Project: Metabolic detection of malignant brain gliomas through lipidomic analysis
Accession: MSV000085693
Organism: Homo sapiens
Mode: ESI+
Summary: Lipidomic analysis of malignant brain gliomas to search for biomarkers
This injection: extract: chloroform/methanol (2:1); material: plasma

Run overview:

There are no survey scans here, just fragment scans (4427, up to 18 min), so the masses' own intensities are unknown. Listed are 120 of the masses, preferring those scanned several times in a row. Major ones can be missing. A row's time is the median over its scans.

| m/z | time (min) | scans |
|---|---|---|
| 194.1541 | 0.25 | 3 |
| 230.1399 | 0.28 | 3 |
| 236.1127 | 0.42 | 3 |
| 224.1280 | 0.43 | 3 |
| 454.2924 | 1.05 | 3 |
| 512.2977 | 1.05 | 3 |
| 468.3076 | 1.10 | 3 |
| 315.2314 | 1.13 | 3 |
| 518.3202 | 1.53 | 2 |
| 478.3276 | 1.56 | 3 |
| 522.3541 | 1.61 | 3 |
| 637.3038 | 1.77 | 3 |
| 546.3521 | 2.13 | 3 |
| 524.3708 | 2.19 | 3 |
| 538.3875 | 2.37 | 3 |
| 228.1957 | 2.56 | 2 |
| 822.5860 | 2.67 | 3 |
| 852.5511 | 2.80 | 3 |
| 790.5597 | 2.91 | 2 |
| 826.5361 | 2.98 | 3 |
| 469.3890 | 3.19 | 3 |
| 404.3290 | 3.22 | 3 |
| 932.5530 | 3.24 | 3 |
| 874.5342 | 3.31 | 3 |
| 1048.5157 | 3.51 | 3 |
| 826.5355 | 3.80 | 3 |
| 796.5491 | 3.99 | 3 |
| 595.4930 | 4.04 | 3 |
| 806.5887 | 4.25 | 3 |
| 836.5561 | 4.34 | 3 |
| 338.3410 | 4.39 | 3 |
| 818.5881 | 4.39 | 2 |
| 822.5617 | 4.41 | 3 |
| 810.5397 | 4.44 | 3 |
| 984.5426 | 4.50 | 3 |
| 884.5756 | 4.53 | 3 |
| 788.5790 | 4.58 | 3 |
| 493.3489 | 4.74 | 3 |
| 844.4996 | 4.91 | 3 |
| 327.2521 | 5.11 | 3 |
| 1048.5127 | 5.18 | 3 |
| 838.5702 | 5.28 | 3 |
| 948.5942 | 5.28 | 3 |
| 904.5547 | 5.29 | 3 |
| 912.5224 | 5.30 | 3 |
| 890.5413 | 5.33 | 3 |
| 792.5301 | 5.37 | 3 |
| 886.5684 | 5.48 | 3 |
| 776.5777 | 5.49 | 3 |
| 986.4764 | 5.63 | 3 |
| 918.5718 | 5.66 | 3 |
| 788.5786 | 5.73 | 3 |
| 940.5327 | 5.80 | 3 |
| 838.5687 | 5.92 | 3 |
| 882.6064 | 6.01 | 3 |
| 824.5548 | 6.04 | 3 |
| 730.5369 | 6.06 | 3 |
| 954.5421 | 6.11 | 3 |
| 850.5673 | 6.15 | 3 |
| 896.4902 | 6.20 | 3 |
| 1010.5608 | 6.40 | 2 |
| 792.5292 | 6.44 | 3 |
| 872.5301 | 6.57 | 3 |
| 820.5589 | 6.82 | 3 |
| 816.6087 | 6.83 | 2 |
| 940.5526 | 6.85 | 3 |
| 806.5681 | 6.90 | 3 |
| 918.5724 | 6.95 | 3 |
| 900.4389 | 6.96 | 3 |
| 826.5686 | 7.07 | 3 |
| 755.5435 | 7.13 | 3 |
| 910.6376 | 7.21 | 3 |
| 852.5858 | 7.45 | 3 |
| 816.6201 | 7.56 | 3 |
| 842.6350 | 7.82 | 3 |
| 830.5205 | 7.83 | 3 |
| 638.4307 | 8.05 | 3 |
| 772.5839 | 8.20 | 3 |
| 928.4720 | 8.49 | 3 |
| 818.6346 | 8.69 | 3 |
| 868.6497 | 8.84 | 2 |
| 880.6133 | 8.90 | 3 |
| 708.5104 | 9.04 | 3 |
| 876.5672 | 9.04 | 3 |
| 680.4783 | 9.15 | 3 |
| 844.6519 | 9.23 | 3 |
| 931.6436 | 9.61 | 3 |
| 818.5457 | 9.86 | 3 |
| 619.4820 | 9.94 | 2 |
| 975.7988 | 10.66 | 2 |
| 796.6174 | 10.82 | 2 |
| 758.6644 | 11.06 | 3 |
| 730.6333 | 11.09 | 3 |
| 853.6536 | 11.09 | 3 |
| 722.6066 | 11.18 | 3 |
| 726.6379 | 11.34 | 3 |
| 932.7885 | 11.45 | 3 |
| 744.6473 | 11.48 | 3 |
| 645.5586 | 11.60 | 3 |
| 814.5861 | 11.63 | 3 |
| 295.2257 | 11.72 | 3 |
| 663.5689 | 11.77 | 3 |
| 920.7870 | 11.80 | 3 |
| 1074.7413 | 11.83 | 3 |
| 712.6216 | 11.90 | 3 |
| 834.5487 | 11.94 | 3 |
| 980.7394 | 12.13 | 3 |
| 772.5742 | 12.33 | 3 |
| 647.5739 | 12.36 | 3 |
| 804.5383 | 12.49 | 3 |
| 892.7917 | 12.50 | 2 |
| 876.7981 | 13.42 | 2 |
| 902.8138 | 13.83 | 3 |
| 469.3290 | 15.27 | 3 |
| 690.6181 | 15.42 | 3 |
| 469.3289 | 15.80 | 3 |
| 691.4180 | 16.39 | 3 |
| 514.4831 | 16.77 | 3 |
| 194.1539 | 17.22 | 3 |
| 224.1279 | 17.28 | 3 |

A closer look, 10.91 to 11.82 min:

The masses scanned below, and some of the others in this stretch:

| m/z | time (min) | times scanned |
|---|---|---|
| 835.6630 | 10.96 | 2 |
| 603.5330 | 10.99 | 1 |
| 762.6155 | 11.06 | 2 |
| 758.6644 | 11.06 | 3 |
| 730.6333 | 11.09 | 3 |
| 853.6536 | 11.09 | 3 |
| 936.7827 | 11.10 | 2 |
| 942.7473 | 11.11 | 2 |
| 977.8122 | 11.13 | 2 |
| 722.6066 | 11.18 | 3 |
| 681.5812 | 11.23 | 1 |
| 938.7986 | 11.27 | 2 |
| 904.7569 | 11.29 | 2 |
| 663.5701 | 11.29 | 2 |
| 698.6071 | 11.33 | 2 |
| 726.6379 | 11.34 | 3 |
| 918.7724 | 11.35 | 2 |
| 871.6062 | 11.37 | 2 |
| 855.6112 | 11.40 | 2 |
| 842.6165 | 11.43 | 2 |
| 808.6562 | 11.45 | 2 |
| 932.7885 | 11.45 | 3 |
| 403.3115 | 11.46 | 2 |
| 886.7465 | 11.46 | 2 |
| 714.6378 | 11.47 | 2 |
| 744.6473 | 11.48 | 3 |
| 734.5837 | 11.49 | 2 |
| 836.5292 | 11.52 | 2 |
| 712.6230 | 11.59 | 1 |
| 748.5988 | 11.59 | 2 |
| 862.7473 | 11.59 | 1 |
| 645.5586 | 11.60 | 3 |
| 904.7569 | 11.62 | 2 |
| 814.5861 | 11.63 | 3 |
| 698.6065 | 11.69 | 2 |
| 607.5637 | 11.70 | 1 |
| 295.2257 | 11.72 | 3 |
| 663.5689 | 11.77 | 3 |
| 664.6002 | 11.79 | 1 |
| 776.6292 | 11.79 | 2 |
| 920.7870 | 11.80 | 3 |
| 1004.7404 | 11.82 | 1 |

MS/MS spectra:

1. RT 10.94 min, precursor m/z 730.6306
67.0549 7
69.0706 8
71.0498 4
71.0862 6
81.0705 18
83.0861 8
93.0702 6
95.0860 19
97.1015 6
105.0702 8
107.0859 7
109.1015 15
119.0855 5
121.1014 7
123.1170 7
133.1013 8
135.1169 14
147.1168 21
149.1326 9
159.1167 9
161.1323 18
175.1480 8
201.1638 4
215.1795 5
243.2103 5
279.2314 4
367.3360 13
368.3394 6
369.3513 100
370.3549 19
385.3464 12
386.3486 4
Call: C46H84NO5+; most likely C46H80O5 as [M+NH4]+. No structure assigned. This scan alone may not settle the call. Confidence 0.82.
Peak formulas, by exact mass: 385.3464: C27H45O+ | 369.3513: C27H45+ | 367.3360: C27H43+ | 279.2314: C18H31O2+ | 243.2103: C18H27+ | 215.1795: C16H23+ | 201.1638: C15H21+ | 175.1480: C13H19+ | 161.1323: C12H17+ | 159.1167: C12H15+ | 149.1326: C11H17+ | 147.1168: C11H15+ | 135.1169: C10H15+ | 133.1013: C10H13+ | 123.1170: C9H15+ | 121.1014: C9H13+ | 119.0855: C9H11+ | 109.1015: C8H13+ | 107.0859: C8H11+ | 105.0702: C8H9+ | 97.1015: C7H13+ | 95.0860: C7H11+ | 93.0702: C7H9+ | 83.0861: C6H11+ | 81.0705: C6H9+ | 71.0862: C5H11+ | 71.0498: C4H7O+ | 69.0706: C5H9+ | 67.0549: C5H7+

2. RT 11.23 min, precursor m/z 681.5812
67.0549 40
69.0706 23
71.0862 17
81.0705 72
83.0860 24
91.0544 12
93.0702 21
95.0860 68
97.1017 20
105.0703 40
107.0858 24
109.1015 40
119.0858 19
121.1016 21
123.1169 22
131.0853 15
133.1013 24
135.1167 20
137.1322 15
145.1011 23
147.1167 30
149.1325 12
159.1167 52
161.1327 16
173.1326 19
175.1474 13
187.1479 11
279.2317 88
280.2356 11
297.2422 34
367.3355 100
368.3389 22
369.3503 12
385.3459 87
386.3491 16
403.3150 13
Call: Ion formula probably C45H77O4+. Confidence 0.53.
Peak formulas, by exact mass: 385.3459: C27H45O+ | 369.3503: C27H45+ | 367.3355: C27H43+ | 297.2422: C18H33O3+ | 279.2317: C18H31O2+ | 187.1479: C14H19+ | 175.1474: C13H19+ | 173.1326: C13H17+ | 161.1327: C12H17+ | 159.1167: C12H15+ | 149.1325: C11H17+ | 147.1167: C11H15+ | 145.1011: C11H13+ | 137.1322: C10H17+ | 135.1167: C10H15+ | 133.1013: C10H13+ | 131.0853: C10H11+ | 123.1169: C9H15+ | 121.1016: C9H13+ | 119.0858: C9H11+ | 109.1015: C8H13+ | 107.0858: C8H11+ | 105.0703: C8H9+ | 97.1017: C7H13+ | 95.0860: C7H11+ | 93.0702: C7H9+ | 91.0544: C7H7+ | 83.0860: C6H11+ | 81.0705: C6H9+ | 71.0862: C5H11+ | 69.0706: C5H9+ | 67.0549: C5H7+

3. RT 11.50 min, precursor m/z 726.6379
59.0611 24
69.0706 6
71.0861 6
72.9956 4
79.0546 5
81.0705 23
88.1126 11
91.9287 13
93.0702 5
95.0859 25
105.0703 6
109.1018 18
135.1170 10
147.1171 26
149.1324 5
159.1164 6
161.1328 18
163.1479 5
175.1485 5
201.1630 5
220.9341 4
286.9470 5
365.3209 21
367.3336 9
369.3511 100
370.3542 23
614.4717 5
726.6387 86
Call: C47H84NO4+; most likely C47H80O4 as [M+NH4]+. No structure assigned. Confidence 0.88. Class: Steroids and steroid derivatives.
Peak formulas, by exact mass: 726.6387: C47H84NO4+ precursor | 369.3511: C27H45+ | 365.3209: C27H41+ | 201.1630: C15H21+ | 175.1485: C13H19+ | 163.1479: C12H19+ | 161.1328: C12H17+ | 159.1164: C12H15+ | 149.1324: C11H17+ | 147.1171: C11H15+ | 135.1170: C10H15+ | 109.1018: C8H13+ | 105.0703: C8H9+ | 95.0859: C7H11+ | 93.0702: C7H9+ | 81.0705: C6H9+ | 79.0546: C6H7+ | 71.0861: C5H11+ | 69.0706: C5H9+

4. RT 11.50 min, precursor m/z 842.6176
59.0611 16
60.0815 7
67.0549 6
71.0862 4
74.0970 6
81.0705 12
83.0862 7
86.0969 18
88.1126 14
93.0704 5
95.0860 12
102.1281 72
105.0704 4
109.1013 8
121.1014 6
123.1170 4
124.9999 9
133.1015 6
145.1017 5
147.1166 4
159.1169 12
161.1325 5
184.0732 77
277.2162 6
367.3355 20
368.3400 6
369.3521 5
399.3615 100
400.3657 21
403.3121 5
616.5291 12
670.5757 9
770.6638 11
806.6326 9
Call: By mass alone: 159.1169 C12H15+, 133.1015 C10H13+, 121.1014 C9H13+, 109.1013 C8H13+, 102.1281 C6H16N+, 95.0860 C7H11+, 93.0704 C7H9+, 88.1126 C5H14N+, 86.0969 C5H12N+, 83.0862 C6H11+, 81.0705 C6H9+, 74.0970 C4H12N+, 67.0549 C5H7+, 60.0815 C3H10N+, 59.0611 C2H7N2+. No confident formula. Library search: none.

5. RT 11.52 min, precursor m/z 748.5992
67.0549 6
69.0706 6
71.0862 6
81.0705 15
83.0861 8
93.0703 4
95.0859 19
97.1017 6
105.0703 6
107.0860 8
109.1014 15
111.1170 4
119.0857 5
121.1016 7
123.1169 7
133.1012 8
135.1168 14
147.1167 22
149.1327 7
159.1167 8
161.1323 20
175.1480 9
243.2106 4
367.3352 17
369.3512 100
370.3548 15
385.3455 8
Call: By mass alone: 159.1167 C12H15+, 149.1327 C11H17+, 147.1167 C11H15+, 135.1168 C10H15+, 133.1012 C10H13+, 123.1169 C9H15+, 121.1016 C9H13+, 119.0857 C9H11+, 109.1014 C8H13+, 107.0860 C8H11+, 105.0703 C8H9+, 97.1017 C7H13+, 95.0859 C7H11+, 83.0861 C6H11+, 81.0705 C6H9+, 71.0862 C5H11+, 69.0706 C5H9+, 67.0549 C5H7+. Tentative formulas, best first: C52H78NO2+ 0.17. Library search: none.

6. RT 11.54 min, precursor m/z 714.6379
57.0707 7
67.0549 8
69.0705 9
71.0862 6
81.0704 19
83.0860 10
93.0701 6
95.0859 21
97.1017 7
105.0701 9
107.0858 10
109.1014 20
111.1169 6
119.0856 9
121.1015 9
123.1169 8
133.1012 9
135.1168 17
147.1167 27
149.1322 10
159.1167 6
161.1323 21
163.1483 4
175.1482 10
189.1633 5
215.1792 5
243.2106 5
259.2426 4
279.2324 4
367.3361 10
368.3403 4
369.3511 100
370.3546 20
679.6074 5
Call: Ion formula probably C46H84NO4+. Confidence 0.76.
Peak formulas, by exact mass: 679.6074: C46H79O3+ (H2O + NH3 lost) | 369.3511: C27H45+ | 367.3361: C27H43+ | 279.2324: C18H31O2+ | 259.2426: C19H31+ | 243.2106: C18H27+ | 215.1792: C16H23+ | 189.1633: C14H21+ | 175.1482: C13H19+ | 163.1483: C12H19+ | 161.1323: C12H17+ | 159.1167: C12H15+ | 149.1322: C11H17+ | 147.1167: C11H15+ | 135.1168: C10H15+ | 133.1012: C10H13+ | 123.1169: C9H15+ | 121.1015: C9H13+ | 119.0856: C9H11+ | 111.1169: C8H15+ | 109.1014: C8H13+ | 107.0858: C8H11+ | 105.0701: C8H9+ | 97.1017: C7H13+ | 95.0859: C7H11+ | 93.0701: C7H9+ | 83.0860: C6H11+ | 81.0704: C6H9+ | 71.0862: C5H11+ | 69.0705: C5H9+ | 67.0549: C5H7+ | 57.0707: C4H9+

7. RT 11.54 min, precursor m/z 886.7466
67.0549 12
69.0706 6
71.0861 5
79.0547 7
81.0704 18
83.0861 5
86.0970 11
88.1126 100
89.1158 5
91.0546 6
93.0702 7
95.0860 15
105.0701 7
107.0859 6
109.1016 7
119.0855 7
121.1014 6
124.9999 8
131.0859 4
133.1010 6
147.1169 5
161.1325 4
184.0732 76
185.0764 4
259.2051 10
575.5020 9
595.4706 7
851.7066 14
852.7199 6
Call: By mass alone: 147.1169 C11H15+, 133.1010 C10H13+, 121.1014 C9H13+, 119.0855 C9H11+, 109.1016 C8H13+, 107.0859 C8H11+, 105.0701 C8H9+, 95.0860 C7H11+, 93.0702 C7H9+, 91.0546 C7H7+, 88.1126 C5H14N+, 86.0970 C5H12N+, 83.0861 C6H11+, 81.0704 C6H9+, 79.0547 C6H7+, 71.0861 C5H11+, 69.0706 C5H9+, 67.0549 C5H7+. No confident formula. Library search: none.

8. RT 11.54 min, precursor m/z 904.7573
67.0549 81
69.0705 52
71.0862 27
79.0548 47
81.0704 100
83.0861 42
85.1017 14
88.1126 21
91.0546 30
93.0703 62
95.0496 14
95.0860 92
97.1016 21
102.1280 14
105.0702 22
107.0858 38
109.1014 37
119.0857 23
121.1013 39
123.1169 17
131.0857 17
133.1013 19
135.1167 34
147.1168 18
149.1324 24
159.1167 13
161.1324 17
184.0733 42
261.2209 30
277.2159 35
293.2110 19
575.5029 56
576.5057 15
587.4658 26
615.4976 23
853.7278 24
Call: By mass alone: 161.1324 C12H17+, 149.1324 C11H17+, 147.1168 C11H15+, 135.1167 C10H15+, 133.1013 C10H13+, 131.0857 C10H11+, 123.1169 C9H15+, 121.1013 C9H13+, 119.0857 C9H11+, 109.1014 C8H13+, 107.0858 C8H11+, 105.0702 C8H9+, 102.1280 C6H16N+, 97.1016 C7H13+, 95.0860 C7H11+, 93.0703 C7H9+, 91.0546 C7H7+, 88.1126 C5H14N+, 85.1017 C6H13+, 83.0861 C6H11+, 81.0704 C6H9+, 79.0548 C6H7+, 71.0862 C5H11+, 69.0705 C5H9+, 67.0549 C5H7+. No confident formula. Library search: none.

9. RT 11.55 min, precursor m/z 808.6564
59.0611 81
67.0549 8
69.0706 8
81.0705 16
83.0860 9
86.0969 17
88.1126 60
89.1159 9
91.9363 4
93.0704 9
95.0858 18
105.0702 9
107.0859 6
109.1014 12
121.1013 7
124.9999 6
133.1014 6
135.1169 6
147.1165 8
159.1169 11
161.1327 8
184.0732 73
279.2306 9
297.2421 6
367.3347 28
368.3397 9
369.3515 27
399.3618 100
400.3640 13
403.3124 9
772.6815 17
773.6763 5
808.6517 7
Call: Neutral losses: HCl to 772.6815. By mass alone: 161.1327 C12H17+, 159.1169 C12H15+, 135.1169 C10H15+, 133.1014 C10H13+, 121.1013 C9H13+, 109.1014 C8H13+, 107.0859 C8H11+, 105.0702 C8H9+, 95.0858 C7H11+, 93.0704 C7H9+, 88.1126 C5H14N+, 86.0969 C5H12N+, 83.0860 C6H11+, 81.0705 C6H9+, 69.0706 C5H9+, 67.0549 C5H7+, 59.0611 C2H7N2+. No confident formula. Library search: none.

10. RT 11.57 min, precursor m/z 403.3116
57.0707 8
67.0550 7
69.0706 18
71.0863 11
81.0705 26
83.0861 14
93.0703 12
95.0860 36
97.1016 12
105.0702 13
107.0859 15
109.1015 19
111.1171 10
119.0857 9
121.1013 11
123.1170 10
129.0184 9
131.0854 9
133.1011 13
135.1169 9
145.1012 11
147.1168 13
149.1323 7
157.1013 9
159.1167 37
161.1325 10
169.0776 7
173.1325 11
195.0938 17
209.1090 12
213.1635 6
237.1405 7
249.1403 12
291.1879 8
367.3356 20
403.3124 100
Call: Neutral losses: HCl to 367.3356. By mass alone: 161.1325 C12H17+, 159.1167 C12H15+, 157.1013 C12H13+, 149.1323 C11H17+, 147.1168 C11H15+, 145.1012 C11H13+, 135.1169 C10H15+, 133.1011 C10H13+, 131.0854 C10H11+, 123.1170 C9H15+, 121.1013 C9H13+, 119.0857 C9H11+, 111.1171 C8H15+, 109.1015 C8H13+, 107.0859 C8H11+, 105.0702 C8H9+, 97.1016 C7H13+, 95.0860 C7H11+, 93.0703 C7H9+, 83.0861 C6H11+, 81.0705 C6H9+, 71.0863 C5H11+, 69.0706 C5H9+, 67.0550 C5H7+, 57.0707 C4H9+. Tentative formulas, best first: C28H39N2+ 0.12. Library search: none.

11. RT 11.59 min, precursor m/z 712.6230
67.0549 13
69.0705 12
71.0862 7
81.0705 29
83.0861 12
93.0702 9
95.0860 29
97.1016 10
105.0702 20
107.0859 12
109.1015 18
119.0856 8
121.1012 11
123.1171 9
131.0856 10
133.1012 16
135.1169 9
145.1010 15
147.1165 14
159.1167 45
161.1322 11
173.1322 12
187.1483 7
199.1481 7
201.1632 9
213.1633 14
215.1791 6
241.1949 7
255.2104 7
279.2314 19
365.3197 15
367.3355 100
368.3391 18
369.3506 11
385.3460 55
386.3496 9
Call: C46H82NO4+; most likely C46H78O4 as [M+NH4]+. No structure assigned. Confidence 0.84.
Peak formulas, by exact mass: 385.3460: C27H45O+ | 369.3506: C27H45+ | 367.3355: C27H43+ | 365.3197: C27H41+ | 279.2314: C18H31O2+ | 255.2104: C19H27+ | 241.1949: C18H25+ | 215.1791: C16H23+ | 213.1633: C16H21+ | 201.1632: C15H21+ | 199.1481: C15H19+ | 187.1483: C14H19+ | 173.1322: C13H17+ | 161.1322: C12H17+ | 159.1167: C12H15+ | 147.1165: C11H15+ | 145.1010: C11H13+ | 135.1169: C10H15+ | 133.1012: C10H13+ | 131.0856: C10H11+ | 123.1171: C9H15+ | 121.1012: C9H13+ | 119.0856: C9H11+ | 109.1015: C8H13+ | 107.0859: C8H11+ | 105.0702: C8H9+ | 97.1016: C7H13+ | 95.0860: C7H11+ | 93.0702: C7H9+ | 83.0861: C6H11+ | 81.0705: C6H9+ | 71.0862: C5H11+ | 69.0705: C5H9+ | 67.0549: C5H7+

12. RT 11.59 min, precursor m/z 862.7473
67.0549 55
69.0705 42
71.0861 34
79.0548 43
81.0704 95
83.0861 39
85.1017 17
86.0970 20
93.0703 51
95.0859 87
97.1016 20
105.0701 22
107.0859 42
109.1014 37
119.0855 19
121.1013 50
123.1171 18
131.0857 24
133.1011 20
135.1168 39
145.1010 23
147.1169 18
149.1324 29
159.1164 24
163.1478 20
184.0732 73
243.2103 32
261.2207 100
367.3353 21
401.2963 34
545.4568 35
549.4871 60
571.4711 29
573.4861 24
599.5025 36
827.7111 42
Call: Neutral losses: H2O + NH3 to 827.7111. By mass alone: 149.1324 C11H17+, 147.1169 C11H15+, 145.1010 C11H13+, 135.1168 C10H15+, 133.1011 C10H13+, 131.0857 C10H11+, 123.1171 C9H15+, 121.1013 C9H13+, 119.0855 C9H11+, 109.1014 C8H13+, 107.0859 C8H11+, 105.0701 C8H9+, 97.1016 C7H13+, 95.0859 C7H11+, 93.0703 C7H9+, 86.0970 C5H12N+, 85.1017 C6H13+, 83.0861 C6H11+, 81.0704 C6H9+, 79.0548 C6H7+, 71.0861 C5H11+, 69.0705 C5H9+, 67.0549 C5H7+. No confident formula. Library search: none.

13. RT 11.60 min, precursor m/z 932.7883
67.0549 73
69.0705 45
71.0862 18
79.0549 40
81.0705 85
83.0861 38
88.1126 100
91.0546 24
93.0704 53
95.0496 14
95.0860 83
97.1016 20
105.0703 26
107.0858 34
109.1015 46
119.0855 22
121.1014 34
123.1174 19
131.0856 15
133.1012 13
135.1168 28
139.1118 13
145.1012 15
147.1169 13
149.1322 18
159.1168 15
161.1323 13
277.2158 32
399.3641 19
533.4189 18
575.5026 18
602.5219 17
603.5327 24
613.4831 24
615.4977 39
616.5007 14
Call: Ion formula probably C57H106NO8+. Confidence 0.78.
Peak formulas, by exact mass: 615.4977: C39H67O5+ | 603.5327: C39H71O4+ | 575.5026: C37H67O4+ | 533.4189: C33H57O5+ | 399.3641: C28H47O+ | 277.2158: C18H29O2+ | 161.1323: C12H17+ | 159.1168: C12H15+ | 149.1322: C11H17+ | 147.1169: C11H15+ | 145.1012: C11H13+ | 139.1118: C9H15O+ | 135.1168: C10H15+ | 133.1012: C10H13+ | 131.0856: C10H11+ | 123.1174: C9H15+ | 121.1014: C9H13+ | 119.0855: C9H11+ | 109.1015: C8H13+ | 107.0858: C8H11+ | 105.0703: C8H9+ | 97.1016: C7H13+ | 95.0860: C7H11+ | 95.0496: C6H7O+ | 93.0704: C7H9+ | 91.0546: C7H7+ | 83.0861: C6H11+ | 81.0705: C6H9+ | 79.0549: C6H7+ | 71.0862: C5H11+ | 69.0705: C5H9+ | 67.0549: C5H7+

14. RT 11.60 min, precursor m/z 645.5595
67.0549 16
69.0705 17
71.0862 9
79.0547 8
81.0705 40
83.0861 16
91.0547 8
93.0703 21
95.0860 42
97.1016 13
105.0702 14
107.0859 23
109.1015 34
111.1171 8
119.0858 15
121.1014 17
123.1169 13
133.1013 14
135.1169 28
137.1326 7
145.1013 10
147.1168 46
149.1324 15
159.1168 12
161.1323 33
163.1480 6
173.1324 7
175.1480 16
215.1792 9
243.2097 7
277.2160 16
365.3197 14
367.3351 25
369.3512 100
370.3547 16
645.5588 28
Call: Probably CE 18:4, C45H72O2, as [M+H]+. Confidence 0.76.
Peak formulas, by exact mass: 645.5588: C45H73O2+ precursor | 369.3512: C27H45+ | 367.3351: C27H43+ | 365.3197: C27H41+ | 277.2160: C18H29O2+ | 243.2097: C18H27+ | 215.1792: C16H23+ | 175.1480: C13H19+ | 173.1324: C13H17+ | 163.1480: C12H19+ | 161.1323: C12H17+ | 159.1168: C12H15+ | 149.1324: C11H17+ | 147.1168: C11H15+ | 145.1013: C11H13+ | 137.1326: C10H17+ | 135.1169: C10H15+ | 133.1013: C10H13+ | 123.1169: C9H15+ | 121.1014: C9H13+ | 119.0858: C9H11+ | 111.1171: C8H15+ | 109.1015: C8H13+ | 107.0859: C8H11+ | 105.0702: C8H9+ | 97.1016: C7H13+ | 95.0860: C7H11+ | 93.0703: C7H9+ | 91.0547: C7H7+ | 83.0861: C6H11+ | 81.0705: C6H9+ | 79.0547: C6H7+ | 71.0862: C5H11+ | 69.0705: C5H9+ | 67.0549: C5H7+

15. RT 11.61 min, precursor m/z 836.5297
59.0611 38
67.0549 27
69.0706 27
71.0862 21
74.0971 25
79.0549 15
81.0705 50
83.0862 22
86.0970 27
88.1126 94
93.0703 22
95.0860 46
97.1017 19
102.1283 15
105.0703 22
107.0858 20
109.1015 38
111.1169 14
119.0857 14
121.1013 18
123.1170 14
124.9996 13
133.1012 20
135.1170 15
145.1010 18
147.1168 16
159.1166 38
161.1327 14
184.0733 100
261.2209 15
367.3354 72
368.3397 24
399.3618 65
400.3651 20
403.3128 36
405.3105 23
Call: By mass alone: 161.1327 C12H17+, 147.1168 C11H15+, 135.1170 C10H15+, 133.1012 C10H13+, 123.1170 C9H15+, 121.1013 C9H13+, 119.0857 C9H11+, 111.1169 C8H15+, 109.1015 C8H13+, 107.0858 C8H11+, 105.0703 C8H9+, 102.1283 C6H16N+, 97.1017 C7H13+, 95.0860 C7H11+, 93.0703 C7H9+, 88.1126 C5H14N+, 86.0970 C5H12N+, 83.0862 C6H11+, 81.0705 C6H9+, 79.0549 C6H7+, 74.0971 C4H12N+, 71.0862 C5H11+, 69.0706 C5H9+, 67.0549 C5H7+, 59.0611 C2H7N2+. No confident formula. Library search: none.

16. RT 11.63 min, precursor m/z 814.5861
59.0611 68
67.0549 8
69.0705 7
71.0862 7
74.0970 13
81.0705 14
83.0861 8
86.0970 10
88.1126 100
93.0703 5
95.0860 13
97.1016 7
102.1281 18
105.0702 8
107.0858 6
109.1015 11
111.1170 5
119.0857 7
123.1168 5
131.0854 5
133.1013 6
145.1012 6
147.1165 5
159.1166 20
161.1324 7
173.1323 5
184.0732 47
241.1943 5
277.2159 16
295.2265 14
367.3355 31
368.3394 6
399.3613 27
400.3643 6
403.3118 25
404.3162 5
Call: By mass alone: 161.1324 C12H17+, 145.1012 C11H13+, 133.1013 C10H13+, 119.0857 C9H11+, 109.1015 C8H13+, 107.0858 C8H11+, 105.0702 C8H9+, 102.1281 C6H16N+, 97.1016 C7H13+, 95.0860 C7H11+, 93.0703 C7H9+, 88.1126 C5H14N+, 86.0970 C5H12N+, 83.0861 C6H11+, 81.0705 C6H9+, 74.0970 C4H12N+, 71.0862 C5H11+, 69.0705 C5H9+, 67.0549 C5H7+, 59.0611 C2H7N2+. No confident formula. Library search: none.

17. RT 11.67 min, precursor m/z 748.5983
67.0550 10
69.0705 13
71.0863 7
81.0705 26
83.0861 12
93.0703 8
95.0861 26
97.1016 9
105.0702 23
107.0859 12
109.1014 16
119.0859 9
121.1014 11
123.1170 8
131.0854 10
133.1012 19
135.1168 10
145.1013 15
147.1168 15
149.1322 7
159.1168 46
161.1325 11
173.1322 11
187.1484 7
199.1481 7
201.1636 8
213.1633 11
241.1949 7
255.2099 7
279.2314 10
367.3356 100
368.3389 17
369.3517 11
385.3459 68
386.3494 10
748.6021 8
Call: By mass alone: 161.1325 C12H17+, 159.1168 C12H15+, 147.1168 C11H15+, 145.1013 C11H13+, 135.1168 C10H15+, 133.1012 C10H13+, 131.0854 C10H11+, 123.1170 C9H15+, 121.1014 C9H13+, 119.0859 C9H11+, 109.1014 C8H13+, 107.0859 C8H11+, 105.0702 C8H9+, 97.1016 C7H13+, 95.0861 C7H11+, 93.0703 C7H9+, 83.0861 C6H11+, 81.0705 C6H9+, 71.0863 C5H11+, 69.0705 C5H9+, 67.0550 C5H7+. No confident formula. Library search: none.

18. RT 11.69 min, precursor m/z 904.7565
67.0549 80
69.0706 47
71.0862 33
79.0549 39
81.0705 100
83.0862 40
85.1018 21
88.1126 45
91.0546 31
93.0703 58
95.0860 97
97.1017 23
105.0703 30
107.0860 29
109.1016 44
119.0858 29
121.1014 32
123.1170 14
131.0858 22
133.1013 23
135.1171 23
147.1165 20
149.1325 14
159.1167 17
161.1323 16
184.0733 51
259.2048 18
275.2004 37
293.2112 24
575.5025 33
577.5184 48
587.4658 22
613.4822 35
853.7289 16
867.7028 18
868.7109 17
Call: By mass alone: 159.1167 C12H15+, 149.1325 C11H17+, 135.1171 C10H15+, 133.1013 C10H13+, 131.0858 C10H11+, 123.1170 C9H15+, 121.1014 C9H13+, 119.0858 C9H11+, 109.1016 C8H13+, 107.0860 C8H11+, 105.0703 C8H9+, 97.1017 C7H13+, 95.0860 C7H11+, 93.0703 C7H9+, 91.0546 C7H7+, 88.1126 C5H14N+, 85.1018 C6H13+, 83.0862 C6H11+, 81.0705 C6H9+, 79.0549 C6H7+, 71.0862 C5H11+, 69.0706 C5H9+, 67.0549 C5H7+. No confident formula. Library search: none.

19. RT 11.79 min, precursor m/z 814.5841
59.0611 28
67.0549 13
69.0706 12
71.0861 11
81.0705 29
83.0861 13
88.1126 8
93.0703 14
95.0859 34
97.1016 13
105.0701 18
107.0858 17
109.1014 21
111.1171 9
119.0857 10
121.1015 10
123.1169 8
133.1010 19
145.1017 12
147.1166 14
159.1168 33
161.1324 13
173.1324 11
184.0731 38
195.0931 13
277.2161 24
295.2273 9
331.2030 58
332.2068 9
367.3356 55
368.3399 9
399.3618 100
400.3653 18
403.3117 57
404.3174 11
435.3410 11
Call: By mass alone: 161.1324 C12H17+, 159.1168 C12H15+, 145.1017 C11H13+, 133.1010 C10H13+, 123.1169 C9H15+, 121.1015 C9H13+, 119.0857 C9H11+, 111.1171 C8H15+, 109.1014 C8H13+, 107.0858 C8H11+, 105.0701 C8H9+, 97.1016 C7H13+, 95.0859 C7H11+, 93.0703 C7H9+, 88.1126 C5H14N+, 83.0861 C6H11+, 81.0705 C6H9+, 71.0861 C5H11+, 69.0706 C5H9+, 67.0549 C5H7+, 59.0611 C2H7N2+. No confident formula. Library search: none.

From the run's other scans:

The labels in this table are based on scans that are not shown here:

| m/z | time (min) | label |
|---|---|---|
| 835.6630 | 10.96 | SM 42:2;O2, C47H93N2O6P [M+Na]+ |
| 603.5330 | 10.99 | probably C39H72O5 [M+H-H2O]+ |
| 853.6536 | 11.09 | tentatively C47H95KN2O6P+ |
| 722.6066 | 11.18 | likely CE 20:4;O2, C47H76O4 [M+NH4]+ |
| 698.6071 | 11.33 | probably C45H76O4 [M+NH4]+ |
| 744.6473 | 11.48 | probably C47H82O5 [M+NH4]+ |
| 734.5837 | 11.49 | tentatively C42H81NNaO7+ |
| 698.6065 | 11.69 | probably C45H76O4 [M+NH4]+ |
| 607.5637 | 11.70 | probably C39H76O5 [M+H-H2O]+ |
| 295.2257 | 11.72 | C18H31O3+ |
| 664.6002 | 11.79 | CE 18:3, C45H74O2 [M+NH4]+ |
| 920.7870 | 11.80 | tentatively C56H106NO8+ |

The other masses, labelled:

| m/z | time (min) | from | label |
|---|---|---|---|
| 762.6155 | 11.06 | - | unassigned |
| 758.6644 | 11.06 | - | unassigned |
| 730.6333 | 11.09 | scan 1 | probably C46H80O5 [M+NH4]+ |
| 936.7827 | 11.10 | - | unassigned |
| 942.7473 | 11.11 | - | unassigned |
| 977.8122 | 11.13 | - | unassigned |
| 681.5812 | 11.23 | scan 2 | tentatively C45H77O4+ |
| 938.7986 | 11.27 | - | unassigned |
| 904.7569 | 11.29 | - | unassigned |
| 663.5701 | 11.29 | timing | probably [M+H-H2O]+ of the molecule that gives 698.6071 (C45H76O4) |
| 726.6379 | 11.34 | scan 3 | probably C47H80O4 [M+NH4]+ |
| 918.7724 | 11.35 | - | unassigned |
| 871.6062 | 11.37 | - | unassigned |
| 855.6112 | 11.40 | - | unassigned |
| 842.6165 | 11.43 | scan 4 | unassigned |
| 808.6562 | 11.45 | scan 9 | unassigned |
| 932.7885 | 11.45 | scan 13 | tentatively C57H106NO8+ |
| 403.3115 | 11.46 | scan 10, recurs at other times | unassigned (perhaps background, or a peak's tail) |
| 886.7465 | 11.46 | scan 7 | unassigned |
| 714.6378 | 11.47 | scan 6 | tentatively C46H84NO4+ |
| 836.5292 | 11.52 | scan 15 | unassigned |
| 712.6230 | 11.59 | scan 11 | probably C46H78O4 [M+NH4]+ |
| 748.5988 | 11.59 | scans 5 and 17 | unassigned |
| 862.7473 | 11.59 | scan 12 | unassigned |
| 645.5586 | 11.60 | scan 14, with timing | likely CE 18:4, C45H72O2 [M+H]+, though it may just be [M+H-2H2O]+ of the molecule that gives 698.6065 (C45H76O4) |
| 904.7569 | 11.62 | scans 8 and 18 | unassigned |
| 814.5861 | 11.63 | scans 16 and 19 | unassigned |
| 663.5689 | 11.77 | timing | probably [M+H-H2O]+ of the molecule that gives 698.6065 (C45H76O4) |
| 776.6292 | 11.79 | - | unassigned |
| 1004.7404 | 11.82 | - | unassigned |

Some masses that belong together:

- At 11.33 min, 2 masses probably come from one molecule, C45H76O4: 698.6071 [M+NH4]+ and 663.5701 [M+H-H2O]+.
- At 11.69 min, 2 masses probably come from one molecule, C45H76O4: 698.6065 [M+NH4]+ and 663.5689 [M+H-H2O]+.